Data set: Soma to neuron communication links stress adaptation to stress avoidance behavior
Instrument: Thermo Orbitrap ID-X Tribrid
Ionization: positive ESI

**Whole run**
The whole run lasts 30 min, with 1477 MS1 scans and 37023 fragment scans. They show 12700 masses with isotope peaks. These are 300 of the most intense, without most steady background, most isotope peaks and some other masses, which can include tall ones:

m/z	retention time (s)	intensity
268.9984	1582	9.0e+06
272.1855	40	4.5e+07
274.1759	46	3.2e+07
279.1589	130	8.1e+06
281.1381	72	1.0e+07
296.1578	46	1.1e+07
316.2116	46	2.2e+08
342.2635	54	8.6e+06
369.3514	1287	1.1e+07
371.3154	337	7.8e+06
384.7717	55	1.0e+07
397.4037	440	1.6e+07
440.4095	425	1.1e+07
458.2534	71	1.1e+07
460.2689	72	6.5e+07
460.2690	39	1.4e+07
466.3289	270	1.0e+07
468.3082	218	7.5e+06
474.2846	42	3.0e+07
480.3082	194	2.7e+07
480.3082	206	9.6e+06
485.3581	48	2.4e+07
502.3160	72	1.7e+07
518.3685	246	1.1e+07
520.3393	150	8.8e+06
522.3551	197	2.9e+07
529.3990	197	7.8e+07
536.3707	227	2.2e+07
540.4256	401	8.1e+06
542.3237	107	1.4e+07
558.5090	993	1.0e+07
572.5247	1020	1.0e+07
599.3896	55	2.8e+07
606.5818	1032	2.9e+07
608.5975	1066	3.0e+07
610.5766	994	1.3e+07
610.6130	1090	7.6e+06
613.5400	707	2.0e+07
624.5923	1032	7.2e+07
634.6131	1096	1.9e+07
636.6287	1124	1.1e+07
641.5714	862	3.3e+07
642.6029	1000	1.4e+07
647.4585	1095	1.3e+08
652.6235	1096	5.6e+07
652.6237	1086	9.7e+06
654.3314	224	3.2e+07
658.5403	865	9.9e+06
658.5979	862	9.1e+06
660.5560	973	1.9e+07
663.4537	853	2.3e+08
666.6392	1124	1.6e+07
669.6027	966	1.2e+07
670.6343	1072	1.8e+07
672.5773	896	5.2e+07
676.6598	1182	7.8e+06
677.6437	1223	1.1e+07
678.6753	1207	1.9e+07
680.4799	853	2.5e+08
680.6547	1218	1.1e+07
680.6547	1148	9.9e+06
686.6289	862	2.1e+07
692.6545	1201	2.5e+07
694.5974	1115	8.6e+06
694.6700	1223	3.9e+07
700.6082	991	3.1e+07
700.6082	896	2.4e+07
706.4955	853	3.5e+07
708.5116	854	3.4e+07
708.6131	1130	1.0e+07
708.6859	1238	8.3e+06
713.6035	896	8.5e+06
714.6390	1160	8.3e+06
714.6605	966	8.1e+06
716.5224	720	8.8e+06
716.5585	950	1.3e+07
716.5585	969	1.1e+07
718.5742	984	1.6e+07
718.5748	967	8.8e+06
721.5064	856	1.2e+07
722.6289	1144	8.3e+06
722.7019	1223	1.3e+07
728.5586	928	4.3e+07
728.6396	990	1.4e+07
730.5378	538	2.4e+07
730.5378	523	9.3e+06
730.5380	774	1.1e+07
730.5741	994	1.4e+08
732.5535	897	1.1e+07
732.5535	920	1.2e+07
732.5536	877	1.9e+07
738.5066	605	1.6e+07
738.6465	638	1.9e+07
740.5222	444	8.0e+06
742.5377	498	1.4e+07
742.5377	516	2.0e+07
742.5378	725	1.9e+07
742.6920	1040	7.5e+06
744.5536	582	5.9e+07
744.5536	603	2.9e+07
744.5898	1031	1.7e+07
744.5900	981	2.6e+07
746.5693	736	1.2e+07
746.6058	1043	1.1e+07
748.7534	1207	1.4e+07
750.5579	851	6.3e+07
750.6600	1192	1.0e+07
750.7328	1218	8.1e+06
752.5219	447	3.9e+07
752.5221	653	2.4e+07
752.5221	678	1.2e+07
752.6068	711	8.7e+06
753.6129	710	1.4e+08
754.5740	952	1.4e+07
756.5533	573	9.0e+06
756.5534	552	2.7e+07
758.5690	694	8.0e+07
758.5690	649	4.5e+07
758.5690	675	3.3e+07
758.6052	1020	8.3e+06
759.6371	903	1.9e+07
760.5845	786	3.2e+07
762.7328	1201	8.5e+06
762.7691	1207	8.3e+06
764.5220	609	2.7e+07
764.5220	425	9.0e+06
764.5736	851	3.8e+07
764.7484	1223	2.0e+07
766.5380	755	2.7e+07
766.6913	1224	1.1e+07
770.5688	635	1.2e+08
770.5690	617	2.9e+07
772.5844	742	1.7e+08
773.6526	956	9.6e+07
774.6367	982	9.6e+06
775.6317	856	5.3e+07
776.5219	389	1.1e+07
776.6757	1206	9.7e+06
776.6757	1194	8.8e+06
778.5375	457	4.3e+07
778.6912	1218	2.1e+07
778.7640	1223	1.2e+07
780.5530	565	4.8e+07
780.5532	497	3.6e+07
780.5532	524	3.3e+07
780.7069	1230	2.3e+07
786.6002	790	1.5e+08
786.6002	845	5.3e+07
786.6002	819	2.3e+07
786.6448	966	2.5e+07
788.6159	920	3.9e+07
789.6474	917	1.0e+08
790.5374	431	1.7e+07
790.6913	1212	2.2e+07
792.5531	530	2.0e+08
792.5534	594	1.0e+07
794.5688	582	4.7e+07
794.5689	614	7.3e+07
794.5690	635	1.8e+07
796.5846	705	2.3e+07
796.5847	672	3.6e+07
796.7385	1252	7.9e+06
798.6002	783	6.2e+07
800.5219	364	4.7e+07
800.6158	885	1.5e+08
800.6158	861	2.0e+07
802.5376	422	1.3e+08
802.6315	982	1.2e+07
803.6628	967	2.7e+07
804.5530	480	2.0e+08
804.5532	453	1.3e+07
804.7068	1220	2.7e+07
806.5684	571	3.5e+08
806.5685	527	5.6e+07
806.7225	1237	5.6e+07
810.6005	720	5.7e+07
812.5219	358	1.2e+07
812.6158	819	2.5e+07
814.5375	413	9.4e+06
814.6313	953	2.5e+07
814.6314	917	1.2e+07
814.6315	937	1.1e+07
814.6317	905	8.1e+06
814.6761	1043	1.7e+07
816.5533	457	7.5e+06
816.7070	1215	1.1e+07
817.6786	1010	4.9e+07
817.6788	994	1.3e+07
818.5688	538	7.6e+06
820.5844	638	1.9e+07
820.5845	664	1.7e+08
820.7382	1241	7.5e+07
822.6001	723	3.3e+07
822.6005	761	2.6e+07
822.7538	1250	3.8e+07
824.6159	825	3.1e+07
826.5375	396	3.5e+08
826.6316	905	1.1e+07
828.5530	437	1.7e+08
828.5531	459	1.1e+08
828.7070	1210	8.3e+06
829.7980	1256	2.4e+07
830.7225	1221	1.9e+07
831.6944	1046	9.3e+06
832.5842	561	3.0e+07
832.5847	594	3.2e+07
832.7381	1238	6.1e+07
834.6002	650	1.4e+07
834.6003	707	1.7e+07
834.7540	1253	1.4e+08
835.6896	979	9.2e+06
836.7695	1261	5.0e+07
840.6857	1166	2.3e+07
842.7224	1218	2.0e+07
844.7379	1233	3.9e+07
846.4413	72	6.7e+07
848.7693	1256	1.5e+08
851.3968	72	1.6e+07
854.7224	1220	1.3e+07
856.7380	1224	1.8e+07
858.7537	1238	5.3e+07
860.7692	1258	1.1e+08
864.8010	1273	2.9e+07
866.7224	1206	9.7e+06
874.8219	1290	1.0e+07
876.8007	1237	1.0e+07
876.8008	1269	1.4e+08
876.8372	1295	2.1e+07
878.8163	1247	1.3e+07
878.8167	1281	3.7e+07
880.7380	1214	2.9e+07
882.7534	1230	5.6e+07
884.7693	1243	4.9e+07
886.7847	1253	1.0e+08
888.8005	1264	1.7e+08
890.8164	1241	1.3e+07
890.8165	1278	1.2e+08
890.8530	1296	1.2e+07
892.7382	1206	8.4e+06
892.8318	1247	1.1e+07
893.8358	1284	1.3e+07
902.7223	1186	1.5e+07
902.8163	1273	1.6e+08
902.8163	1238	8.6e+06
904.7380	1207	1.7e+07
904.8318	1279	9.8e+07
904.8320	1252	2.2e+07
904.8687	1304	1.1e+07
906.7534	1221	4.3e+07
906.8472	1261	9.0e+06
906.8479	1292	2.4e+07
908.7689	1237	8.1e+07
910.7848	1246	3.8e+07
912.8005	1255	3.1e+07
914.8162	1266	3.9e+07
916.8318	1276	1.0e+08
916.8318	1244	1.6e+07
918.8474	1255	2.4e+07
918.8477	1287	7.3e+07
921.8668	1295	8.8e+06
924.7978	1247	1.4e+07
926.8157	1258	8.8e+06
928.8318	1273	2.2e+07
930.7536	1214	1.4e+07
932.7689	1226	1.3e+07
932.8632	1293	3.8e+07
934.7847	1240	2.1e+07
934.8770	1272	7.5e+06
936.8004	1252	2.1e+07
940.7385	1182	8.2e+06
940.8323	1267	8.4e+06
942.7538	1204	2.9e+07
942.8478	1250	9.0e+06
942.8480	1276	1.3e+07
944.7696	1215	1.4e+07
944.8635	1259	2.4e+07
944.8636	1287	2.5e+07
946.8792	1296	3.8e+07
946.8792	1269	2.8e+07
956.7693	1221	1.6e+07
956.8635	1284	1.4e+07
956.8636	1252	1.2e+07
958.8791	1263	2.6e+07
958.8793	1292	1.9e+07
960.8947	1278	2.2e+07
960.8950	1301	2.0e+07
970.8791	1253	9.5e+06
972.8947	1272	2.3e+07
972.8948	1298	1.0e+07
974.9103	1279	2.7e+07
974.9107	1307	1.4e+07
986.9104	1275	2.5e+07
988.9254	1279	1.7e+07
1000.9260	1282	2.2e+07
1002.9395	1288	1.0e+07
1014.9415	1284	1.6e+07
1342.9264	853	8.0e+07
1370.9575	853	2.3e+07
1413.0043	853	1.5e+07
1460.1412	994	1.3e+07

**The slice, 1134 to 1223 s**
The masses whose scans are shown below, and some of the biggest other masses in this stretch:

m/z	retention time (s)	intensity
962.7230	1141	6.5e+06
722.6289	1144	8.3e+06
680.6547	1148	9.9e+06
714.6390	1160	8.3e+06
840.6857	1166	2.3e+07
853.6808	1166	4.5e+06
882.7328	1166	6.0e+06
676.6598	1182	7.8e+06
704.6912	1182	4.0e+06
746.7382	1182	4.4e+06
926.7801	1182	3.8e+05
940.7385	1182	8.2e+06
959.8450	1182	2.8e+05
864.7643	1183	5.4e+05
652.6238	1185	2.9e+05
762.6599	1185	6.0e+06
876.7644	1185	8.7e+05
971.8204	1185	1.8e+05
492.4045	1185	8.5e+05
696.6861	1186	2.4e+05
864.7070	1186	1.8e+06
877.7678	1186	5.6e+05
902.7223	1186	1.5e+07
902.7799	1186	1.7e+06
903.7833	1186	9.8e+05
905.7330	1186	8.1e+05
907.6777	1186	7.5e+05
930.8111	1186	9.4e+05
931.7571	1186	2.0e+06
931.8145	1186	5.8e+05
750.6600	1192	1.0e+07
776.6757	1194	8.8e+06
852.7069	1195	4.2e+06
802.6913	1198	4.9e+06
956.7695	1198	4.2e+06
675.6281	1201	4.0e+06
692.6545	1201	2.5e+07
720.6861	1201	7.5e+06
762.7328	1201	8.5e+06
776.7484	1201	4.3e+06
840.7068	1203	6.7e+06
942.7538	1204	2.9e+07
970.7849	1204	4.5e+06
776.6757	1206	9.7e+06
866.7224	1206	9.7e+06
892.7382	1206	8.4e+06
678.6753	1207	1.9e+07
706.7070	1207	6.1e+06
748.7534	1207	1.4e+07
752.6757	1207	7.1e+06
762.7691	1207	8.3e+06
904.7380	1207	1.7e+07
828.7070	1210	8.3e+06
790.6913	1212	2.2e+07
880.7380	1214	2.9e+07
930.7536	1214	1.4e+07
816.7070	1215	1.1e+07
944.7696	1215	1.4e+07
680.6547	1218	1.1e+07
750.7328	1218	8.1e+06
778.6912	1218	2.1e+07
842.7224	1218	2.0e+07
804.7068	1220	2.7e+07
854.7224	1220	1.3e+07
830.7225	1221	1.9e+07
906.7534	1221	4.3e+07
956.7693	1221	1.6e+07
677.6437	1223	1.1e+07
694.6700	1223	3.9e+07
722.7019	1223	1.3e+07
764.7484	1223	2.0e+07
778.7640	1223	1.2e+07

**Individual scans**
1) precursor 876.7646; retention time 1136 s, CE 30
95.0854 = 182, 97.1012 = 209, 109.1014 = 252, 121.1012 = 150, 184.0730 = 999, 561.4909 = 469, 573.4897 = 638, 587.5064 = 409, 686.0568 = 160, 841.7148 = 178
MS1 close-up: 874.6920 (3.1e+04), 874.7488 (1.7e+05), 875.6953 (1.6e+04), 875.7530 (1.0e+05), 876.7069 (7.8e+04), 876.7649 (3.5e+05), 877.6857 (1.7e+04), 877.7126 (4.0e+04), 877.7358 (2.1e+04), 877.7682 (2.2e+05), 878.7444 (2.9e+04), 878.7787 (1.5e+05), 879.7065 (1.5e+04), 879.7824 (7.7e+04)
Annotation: By mass alone: 121.1012 C9H13+, 109.1014 C8H13+, 97.1012 C7H13+, 95.0854 C7H11+. Formula: undetermined. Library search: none.

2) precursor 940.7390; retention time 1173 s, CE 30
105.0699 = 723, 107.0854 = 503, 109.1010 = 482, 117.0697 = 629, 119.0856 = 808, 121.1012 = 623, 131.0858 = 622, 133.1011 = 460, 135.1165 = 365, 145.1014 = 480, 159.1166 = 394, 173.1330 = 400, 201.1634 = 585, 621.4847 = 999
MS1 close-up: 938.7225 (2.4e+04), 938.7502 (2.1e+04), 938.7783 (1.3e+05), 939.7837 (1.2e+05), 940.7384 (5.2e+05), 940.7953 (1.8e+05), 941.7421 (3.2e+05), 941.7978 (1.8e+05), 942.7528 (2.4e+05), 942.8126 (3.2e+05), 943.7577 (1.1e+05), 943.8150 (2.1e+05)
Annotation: Ion formula C61H98NO6+; adduct and structure open.
Peaks: m/z 105.0699 C8H9+; m/z 107.0854 C8H11+; m/z 109.1010 C8H13+; m/z 117.0697 C9H9+; m/z 119.0856 C9H11+; m/z 121.1012 C9H13+; m/z 131.0858 C10H11+; m/z 133.1011 C10H13+; m/z 135.1165 C10H15+; m/z 145.1014 C11H13+; m/z 159.1166 C12H15+; m/z 173.1330 C13H17+; m/z 201.1634 C15H21+; m/z 621.4847 C41H65O4+

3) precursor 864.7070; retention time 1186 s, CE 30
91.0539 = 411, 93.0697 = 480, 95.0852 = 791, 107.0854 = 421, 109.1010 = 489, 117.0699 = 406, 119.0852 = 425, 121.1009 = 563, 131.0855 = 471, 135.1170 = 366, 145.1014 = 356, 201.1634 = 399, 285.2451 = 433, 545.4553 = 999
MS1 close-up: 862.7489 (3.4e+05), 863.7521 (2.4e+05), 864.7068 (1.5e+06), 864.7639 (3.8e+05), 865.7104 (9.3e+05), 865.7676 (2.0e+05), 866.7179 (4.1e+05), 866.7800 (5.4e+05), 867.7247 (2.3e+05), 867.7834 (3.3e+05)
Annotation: Ion formula C55H94NO6+; adduct and structure open. Likely class: Glycerolipids.
Peaks: m/z 91.0539 C7H7+; m/z 93.0697 C7H9+; m/z 95.0852 C7H11+; m/z 107.0854 C8H11+; m/z 109.1010 C8H13+; m/z 117.0699 C9H9+; m/z 119.0852 C9H11+; m/z 121.1009 C9H13+; m/z 131.0855 C10H11+; m/z 135.1170 C10H15+; m/z 145.1014 C11H13+; m/z 201.1634 C15H21+; m/z 285.2451 C20H31N+•; m/z 545.4553 C35H61O4+

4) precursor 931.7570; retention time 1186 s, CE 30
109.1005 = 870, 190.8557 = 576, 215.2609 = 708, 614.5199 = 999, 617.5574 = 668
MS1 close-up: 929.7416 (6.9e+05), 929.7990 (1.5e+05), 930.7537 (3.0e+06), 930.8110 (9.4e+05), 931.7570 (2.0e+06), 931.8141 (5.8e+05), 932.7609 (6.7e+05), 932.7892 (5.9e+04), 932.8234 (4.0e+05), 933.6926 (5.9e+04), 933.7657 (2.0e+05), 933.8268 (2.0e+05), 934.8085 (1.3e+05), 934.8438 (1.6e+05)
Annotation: Ion formula probably C60H100NO6+. What was isolated is the M+1 isotope of that ion.

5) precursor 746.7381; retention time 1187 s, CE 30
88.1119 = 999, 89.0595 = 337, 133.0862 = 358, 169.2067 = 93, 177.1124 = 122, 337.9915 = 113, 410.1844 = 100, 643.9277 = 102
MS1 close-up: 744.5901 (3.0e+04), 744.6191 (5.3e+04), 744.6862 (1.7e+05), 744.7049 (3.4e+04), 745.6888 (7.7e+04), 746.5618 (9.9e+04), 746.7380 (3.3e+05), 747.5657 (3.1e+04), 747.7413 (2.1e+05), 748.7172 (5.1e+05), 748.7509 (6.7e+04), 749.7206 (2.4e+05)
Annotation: Ion formula probably C49H96NO3+. A better scan would help confirm this.
Peaks: m/z 88.1119 C5H14N+

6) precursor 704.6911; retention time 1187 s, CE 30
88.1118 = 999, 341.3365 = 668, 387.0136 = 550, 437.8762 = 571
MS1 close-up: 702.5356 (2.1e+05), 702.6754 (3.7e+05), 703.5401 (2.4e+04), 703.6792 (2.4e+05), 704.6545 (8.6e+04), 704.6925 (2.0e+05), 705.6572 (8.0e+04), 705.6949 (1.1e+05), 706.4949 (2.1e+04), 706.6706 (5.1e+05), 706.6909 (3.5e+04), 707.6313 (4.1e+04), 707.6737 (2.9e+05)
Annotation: Ion formula probably C46H90NO3+. A better scan would help confirm this. Much of the strong signal is not assigned to this ion.

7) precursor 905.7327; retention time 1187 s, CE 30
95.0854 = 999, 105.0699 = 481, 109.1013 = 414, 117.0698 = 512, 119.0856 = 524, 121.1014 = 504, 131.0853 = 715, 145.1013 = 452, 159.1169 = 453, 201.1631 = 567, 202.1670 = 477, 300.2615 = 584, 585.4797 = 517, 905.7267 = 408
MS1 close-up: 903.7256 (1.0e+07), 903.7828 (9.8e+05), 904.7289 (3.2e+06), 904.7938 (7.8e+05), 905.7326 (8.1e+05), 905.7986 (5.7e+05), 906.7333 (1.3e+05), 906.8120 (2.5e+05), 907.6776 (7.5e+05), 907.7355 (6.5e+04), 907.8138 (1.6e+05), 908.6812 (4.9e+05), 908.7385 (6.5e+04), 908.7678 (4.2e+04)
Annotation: Ion formula C57H97N2O6+; adduct and structure open. This ion alone may not settle the call.
Peaks: m/z 95.0854 C7H11+; m/z 105.0699 C8H9+; m/z 109.1013 C8H13+; m/z 117.0698 C9H9+; m/z 119.0856 C9H11+; m/z 121.1014 C9H13+; m/z 131.0853 C10H11+; m/z 145.1013 C11H13+; m/z 159.1169 C12H15+; m/z 201.1631 C15H21+; m/z 905.7267 C57H97N2O6+ precursor

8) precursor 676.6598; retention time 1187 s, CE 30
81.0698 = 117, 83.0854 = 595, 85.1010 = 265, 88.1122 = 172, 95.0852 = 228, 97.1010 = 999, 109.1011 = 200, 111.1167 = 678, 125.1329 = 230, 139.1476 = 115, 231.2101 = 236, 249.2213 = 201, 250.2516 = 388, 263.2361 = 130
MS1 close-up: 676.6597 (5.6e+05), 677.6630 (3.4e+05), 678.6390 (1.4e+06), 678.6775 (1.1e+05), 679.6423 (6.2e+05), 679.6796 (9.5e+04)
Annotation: Ion C44H86NO3+, likely [M+H]+ of C44H85NO3; structure open. Likely class: Sphingolipids.
Peaks: m/z 81.0698 C6H9+; m/z 83.0854 C6H11+; m/z 85.1010 C6H13+; m/z 88.1122 C5H14N+; m/z 95.0852 C7H11+; m/z 97.1010 C7H13+; m/z 109.1011 C8H13+; m/z 111.1167 C8H15+; m/z 125.1329 C9H17+; m/z 139.1476 C10H19+; m/z 231.2101 C17H27+; m/z 249.2213 C17H29O+; m/z 250.2516 C17H32N+; m/z 263.2361 C18H31O+

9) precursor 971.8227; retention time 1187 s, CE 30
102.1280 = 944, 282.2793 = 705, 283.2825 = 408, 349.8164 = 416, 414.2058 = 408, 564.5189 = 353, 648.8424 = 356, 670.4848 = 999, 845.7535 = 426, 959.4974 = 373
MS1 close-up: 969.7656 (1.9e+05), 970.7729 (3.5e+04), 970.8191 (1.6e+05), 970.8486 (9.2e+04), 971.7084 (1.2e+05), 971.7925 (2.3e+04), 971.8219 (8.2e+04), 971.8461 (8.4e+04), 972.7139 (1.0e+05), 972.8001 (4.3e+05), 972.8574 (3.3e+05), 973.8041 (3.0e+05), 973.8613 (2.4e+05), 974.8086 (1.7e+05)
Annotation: Ion formula probably C57H113NO8P+. What was isolated is the M+1 isotope of that ion. The spectrum may be mixed.

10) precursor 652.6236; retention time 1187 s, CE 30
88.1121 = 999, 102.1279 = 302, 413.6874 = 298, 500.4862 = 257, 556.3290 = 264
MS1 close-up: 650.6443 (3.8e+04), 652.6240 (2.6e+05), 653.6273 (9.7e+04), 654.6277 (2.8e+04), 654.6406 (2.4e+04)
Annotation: Ion formula probably C41H82NO4+.

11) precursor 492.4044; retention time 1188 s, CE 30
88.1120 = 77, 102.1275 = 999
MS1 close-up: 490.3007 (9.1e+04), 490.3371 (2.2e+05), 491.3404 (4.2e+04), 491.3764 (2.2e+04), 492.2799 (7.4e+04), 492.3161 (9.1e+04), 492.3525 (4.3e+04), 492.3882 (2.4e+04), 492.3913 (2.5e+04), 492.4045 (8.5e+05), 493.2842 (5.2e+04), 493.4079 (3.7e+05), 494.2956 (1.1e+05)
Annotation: Ion formula probably C30H54NO4+.
Peaks: m/z 88.1120 C5H14N+; m/z 102.1275 C6H16N+

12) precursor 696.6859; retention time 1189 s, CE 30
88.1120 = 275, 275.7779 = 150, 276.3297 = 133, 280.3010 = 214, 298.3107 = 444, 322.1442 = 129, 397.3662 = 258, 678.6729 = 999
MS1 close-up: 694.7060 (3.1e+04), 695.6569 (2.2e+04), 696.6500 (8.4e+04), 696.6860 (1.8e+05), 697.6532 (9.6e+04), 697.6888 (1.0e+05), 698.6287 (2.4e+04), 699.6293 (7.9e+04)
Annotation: Likely the lipid Cer 44:0;O3 (C44H89NO4, [M+H]+).
Peaks: m/z 88.1120 C5H14N+; m/z 298.3107 C19H40NO+; m/z 397.3662 C25H49O3+; m/z 678.6729 C44H88NO3+ (H2O lost)

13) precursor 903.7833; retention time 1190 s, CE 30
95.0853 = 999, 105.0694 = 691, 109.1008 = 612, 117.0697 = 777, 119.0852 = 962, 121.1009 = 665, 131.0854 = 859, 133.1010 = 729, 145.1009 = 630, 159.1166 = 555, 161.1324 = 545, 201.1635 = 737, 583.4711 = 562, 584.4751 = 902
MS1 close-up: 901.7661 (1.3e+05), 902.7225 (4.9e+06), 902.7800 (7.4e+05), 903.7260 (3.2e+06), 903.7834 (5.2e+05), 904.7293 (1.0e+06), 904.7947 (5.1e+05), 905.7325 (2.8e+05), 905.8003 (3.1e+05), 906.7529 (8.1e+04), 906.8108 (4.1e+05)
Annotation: Ion formula probably C56H104NO7+. The spectrum may be mixed.

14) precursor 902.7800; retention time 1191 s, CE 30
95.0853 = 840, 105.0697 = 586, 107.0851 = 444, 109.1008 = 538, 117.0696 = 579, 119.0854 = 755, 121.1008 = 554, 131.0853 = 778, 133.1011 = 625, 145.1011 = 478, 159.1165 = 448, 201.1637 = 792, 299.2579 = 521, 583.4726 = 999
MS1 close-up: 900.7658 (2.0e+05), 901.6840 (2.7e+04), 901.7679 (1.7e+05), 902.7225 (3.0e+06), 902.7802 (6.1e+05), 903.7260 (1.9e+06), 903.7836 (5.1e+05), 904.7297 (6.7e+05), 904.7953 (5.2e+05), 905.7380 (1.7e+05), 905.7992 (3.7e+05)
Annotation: Ion formula C56H104NO7+; adduct and structure open. Likely class: Glycerolipids. A better scan would help confirm this. The spectrum may be mixed.
Peaks: m/z 95.0853 C7H11+; m/z 105.0697 C8H9+; m/z 107.0851 C8H11+; m/z 109.1008 C8H13+; m/z 117.0696 C9H9+; m/z 119.0854 C9H11+; m/z 121.1008 C9H13+; m/z 131.0853 C10H11+; m/z 133.1011 C10H13+; m/z 145.1011 C11H13+; m/z 159.1165 C12H15+; m/z 201.1637 C15H21+; m/z 299.2579 C18H35O3+

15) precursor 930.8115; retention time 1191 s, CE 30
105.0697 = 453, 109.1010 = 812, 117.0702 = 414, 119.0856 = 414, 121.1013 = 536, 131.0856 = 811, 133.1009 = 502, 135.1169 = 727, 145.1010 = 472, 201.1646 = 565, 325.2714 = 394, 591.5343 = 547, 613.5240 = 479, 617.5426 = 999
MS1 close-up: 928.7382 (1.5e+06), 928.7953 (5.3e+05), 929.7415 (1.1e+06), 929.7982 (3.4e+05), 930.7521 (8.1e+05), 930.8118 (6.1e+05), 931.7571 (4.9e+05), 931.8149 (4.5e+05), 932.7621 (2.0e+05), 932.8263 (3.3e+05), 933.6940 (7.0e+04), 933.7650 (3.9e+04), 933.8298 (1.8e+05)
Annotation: Ion formula C58H108NO7+; adduct and structure open. Likely class: Glycerolipids. A better scan would help confirm this. The spectrum may be mixed.
Peaks: m/z 105.0697 C8H9+; m/z 109.1010 C8H13+; m/z 117.0702 C9H9+; m/z 119.0856 C9H11+; m/z 121.1013 C9H13+; m/z 131.0856 C10H11+; m/z 133.1009 C10H13+; m/z 135.1169 C10H15+; m/z 145.1010 C11H13+; m/z 591.5343 C38H71O4+

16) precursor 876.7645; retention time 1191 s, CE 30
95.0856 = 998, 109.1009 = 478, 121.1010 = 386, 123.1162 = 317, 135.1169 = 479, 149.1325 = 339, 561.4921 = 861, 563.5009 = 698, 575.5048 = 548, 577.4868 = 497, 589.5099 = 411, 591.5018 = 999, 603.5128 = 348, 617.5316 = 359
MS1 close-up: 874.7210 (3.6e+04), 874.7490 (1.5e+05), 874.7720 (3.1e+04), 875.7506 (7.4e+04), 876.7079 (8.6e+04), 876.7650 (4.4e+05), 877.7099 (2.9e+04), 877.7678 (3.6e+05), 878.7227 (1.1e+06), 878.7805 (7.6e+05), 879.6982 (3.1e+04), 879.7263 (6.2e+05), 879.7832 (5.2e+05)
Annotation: Ion formula C54H102NO7+; adduct and structure open.

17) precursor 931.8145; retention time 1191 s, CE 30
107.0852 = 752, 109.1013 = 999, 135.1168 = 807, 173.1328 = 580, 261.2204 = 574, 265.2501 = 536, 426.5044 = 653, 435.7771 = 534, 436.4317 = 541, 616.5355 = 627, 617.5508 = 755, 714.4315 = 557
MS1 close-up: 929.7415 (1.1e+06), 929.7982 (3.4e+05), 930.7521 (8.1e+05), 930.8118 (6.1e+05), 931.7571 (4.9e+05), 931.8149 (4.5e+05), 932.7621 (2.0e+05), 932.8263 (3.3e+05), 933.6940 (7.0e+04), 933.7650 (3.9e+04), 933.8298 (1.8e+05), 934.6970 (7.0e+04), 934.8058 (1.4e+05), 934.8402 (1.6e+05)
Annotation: Ion formula probably C58H108NO7+. The spectrum may be mixed.

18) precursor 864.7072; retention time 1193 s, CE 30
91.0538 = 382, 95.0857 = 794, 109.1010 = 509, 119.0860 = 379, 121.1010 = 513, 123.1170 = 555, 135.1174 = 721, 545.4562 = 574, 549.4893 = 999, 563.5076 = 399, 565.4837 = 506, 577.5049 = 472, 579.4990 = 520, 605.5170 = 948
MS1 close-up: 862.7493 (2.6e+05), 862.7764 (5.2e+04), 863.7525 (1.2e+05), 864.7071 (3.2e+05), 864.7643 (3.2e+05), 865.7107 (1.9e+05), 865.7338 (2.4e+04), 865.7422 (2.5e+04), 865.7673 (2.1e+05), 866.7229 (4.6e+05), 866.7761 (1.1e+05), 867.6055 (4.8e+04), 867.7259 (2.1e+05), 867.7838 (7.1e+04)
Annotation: Ion formula C55H94NO6+; adduct and structure open. Likely class: Glycerolipids.
Peaks: m/z 91.0538 C7H7+; m/z 95.0857 C7H11+; m/z 109.1010 C8H13+; m/z 119.0860 C9H11+; m/z 121.1010 C9H13+; m/z 123.1170 C9H15+; m/z 135.1174 C10H15+; m/z 545.4562 C35H61O4+; m/z 549.4893 C38H63NO+•; m/z 565.4837 C38H63NO2+•; m/z 577.5049 C36H67NO4+•; m/z 579.4990 C39H65NO2+•; m/z 605.5170 C41H67NO2+•

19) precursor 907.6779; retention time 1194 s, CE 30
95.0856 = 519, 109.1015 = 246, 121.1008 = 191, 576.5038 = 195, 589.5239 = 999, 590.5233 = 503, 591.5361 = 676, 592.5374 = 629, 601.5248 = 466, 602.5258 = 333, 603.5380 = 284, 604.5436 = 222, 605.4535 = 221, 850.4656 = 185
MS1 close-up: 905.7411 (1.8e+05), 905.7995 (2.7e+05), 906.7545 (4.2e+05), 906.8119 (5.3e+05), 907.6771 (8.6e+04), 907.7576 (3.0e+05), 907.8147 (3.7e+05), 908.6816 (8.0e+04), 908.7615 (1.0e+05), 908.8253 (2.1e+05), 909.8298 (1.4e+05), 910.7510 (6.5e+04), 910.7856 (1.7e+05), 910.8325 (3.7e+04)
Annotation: Ion formula probably C58H92NaO6+. This ion alone may not settle the call. The spectrum may be mixed.

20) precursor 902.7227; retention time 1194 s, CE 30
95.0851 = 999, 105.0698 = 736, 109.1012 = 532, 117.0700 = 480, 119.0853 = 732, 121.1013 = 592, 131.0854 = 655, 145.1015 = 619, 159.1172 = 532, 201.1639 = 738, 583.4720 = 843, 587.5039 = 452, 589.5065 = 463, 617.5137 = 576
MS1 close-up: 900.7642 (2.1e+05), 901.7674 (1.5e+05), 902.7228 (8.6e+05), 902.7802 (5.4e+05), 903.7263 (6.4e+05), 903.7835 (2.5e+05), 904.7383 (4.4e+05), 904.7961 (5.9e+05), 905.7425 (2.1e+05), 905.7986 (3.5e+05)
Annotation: Ion formula C58H96NO6+; adduct and structure open. Likely class: Glycerolipids.
Peaks: m/z 95.0851 C7H11+; m/z 105.0698 C8H9+; m/z 109.1012 C8H13+; m/z 117.0700 C9H9+; m/z 119.0853 C9H11+; m/z 121.1013 C9H13+; m/z 131.0854 C10H11+; m/z 145.1015 C11H13+; m/z 159.1172 C12H15+; m/z 201.1639 C15H21+; m/z 583.4720 C38H63O4+; m/z 587.5039 C38H67O4+; m/z 589.5065 C37H67NO4+•; m/z 617.5137 C39H69O5+

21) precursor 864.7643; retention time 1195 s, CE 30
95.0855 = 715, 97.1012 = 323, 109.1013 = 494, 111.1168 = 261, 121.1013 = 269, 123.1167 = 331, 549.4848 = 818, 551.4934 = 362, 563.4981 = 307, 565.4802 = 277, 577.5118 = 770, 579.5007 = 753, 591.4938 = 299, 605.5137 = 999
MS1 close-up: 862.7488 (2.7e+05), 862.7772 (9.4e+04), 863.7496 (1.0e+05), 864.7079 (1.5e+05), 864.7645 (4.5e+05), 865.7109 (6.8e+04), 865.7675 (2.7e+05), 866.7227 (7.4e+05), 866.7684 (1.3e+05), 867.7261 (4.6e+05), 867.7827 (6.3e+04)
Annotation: Ion formula probably C53H102NO7+.

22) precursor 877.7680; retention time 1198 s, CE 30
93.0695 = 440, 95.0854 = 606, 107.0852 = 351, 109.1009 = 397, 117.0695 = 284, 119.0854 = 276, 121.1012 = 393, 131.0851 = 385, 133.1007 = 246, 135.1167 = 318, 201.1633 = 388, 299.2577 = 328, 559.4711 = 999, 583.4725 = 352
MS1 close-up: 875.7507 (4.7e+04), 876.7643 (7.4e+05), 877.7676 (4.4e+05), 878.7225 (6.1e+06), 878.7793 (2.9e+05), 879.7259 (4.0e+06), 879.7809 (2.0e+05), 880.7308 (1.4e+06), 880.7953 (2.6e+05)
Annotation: Ion formula probably C54H102NO7+.

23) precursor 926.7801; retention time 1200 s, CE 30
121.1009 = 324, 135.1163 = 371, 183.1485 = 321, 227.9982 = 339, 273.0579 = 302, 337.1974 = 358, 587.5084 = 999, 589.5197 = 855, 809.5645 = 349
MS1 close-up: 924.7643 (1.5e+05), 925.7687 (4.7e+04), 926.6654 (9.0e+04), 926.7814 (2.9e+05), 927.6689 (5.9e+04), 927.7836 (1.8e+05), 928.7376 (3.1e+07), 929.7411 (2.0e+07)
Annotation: Ion formula probably C58H104NO7+.

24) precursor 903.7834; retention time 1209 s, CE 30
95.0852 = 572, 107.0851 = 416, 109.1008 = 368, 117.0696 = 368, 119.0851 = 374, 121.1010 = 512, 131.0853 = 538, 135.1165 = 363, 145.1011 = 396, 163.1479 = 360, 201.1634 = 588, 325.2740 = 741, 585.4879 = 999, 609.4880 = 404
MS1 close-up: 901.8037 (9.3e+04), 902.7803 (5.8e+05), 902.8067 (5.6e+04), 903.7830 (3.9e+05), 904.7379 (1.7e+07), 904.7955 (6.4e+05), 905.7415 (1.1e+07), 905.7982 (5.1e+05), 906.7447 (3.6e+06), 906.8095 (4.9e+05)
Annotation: Ion formula probably C56H104NO7+.

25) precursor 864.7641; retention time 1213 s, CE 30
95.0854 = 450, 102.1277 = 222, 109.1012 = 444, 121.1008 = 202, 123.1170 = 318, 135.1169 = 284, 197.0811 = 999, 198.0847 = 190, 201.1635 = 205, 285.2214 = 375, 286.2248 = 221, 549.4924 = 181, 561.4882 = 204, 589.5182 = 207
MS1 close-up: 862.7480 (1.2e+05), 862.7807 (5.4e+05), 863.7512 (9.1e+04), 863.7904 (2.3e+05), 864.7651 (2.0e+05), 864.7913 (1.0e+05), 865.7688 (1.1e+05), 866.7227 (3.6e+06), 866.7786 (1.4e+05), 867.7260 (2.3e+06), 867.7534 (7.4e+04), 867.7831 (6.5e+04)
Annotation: Ion formula probably C53H102NO7+. A better scan would help confirm this.
Peaks: m/z 95.0854 C7H11+; m/z 109.1012 C8H13+; m/z 121.1008 C9H13+; m/z 123.1170 C9H15+; m/z 135.1169 C10H15+; m/z 197.0811 C10H13O4+; m/z 201.1635 C15H21+; m/z 285.2214 C20H29O+; m/z 561.4882 C36H65O4+; m/z 589.5182 C38H69O4+

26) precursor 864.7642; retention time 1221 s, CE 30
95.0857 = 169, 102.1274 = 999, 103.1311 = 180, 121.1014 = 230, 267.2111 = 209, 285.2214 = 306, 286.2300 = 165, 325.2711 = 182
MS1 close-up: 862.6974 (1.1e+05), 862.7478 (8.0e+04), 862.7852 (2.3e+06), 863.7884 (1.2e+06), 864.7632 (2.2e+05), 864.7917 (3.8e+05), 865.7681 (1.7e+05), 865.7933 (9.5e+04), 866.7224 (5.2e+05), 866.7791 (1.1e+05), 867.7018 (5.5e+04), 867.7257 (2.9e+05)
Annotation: By mass alone: 121.1014 C9H13+, 102.1274 C6H16N+, 95.0857 C7H11+. Formula: undetermined. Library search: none. The spectrum may be mixed.

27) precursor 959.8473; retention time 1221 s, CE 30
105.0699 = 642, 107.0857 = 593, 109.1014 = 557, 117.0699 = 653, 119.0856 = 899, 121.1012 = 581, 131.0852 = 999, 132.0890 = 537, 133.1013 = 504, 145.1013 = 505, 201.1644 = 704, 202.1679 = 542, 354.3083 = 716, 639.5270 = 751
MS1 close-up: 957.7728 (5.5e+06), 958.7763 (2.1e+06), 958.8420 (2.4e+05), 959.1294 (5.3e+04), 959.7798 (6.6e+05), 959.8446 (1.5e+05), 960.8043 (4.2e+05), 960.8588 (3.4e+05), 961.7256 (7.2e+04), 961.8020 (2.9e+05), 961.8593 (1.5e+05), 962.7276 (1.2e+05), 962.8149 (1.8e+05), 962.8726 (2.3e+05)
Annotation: By mass alone: 145.1013 C11H13+, 133.1013 C10H13+, 131.0852 C10H11+, 121.1012 C9H13+, 119.0856 C9H11+, 117.0699 C9H9+, 109.1014 C8H13+, 107.0857 C8H11+, 105.0699 C8H9+. Formula: undetermined. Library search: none. The spectrum may be mixed.

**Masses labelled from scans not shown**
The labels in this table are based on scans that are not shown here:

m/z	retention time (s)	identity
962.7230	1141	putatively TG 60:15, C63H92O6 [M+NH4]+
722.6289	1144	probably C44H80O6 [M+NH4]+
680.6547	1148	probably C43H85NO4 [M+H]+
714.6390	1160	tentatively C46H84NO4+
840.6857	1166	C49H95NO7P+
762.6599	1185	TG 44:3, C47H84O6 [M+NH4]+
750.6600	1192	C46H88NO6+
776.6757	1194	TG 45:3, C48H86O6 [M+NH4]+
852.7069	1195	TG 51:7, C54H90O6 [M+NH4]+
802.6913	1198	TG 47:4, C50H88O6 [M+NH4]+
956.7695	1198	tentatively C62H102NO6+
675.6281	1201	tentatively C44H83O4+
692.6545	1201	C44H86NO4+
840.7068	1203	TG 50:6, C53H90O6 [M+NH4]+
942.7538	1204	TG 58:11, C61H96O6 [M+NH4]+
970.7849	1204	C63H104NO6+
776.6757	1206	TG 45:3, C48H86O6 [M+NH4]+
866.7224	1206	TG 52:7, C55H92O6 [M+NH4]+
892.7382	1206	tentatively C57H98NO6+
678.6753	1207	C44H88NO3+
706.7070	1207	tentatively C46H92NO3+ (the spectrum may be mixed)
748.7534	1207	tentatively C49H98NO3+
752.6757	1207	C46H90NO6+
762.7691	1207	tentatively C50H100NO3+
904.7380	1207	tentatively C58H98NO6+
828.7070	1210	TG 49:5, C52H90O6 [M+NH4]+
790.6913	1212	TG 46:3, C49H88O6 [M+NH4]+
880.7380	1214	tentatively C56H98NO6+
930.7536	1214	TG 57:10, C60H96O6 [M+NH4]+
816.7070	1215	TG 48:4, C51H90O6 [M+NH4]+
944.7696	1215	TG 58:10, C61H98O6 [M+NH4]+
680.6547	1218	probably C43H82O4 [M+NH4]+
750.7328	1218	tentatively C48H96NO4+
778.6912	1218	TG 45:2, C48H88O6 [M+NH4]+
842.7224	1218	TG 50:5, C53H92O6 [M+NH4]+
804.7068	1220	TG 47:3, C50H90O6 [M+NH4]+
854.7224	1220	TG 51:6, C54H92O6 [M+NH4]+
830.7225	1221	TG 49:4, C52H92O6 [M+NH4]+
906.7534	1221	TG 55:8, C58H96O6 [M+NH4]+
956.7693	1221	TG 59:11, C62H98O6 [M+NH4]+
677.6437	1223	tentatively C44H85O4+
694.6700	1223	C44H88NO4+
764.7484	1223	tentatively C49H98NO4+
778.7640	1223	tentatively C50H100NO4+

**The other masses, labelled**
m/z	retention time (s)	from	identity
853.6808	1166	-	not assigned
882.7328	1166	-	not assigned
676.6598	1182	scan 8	probably C44H85NO3 [M+H]+
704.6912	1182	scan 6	tentatively C46H90NO3+ (the spectrum may be mixed)
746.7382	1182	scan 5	tentatively C49H96NO3+
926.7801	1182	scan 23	tentatively C58H104NO7+
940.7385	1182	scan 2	C61H98NO6+
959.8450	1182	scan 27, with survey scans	probably an isotope peak of 958.8428
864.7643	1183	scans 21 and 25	tentatively C53H102NO7+
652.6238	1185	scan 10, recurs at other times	tentatively C41H82NO4+ (perhaps background, or a peak's tail)
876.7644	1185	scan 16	probably C54H102NO7+
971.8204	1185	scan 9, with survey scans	probably an isotope peak of 970.8183
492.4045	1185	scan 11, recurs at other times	tentatively C30H54NO4+ (perhaps background, or a peak's tail)
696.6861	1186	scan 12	likely Cer 44:0;O3, C44H89NO4 [M+H]+
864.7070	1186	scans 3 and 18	C55H94NO6+
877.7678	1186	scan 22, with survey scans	probably an isotope peak of 876.7644
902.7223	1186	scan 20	C58H96NO6+
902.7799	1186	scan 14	probably C56H104NO7+ (the spectrum may be mixed)
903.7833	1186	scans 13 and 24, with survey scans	probably an isotope peak of 902.7799
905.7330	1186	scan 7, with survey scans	probably an isotope peak of 902.7223, and not the ion that its scan alone suggests
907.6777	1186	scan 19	tentatively C58H92NaO6+ (the spectrum may be mixed)
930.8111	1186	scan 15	probably C58H108NO7+ (the spectrum may be mixed)
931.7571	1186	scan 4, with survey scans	probably an isotope peak of 930.7535
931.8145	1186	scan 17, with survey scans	probably an isotope peak of 930.8111
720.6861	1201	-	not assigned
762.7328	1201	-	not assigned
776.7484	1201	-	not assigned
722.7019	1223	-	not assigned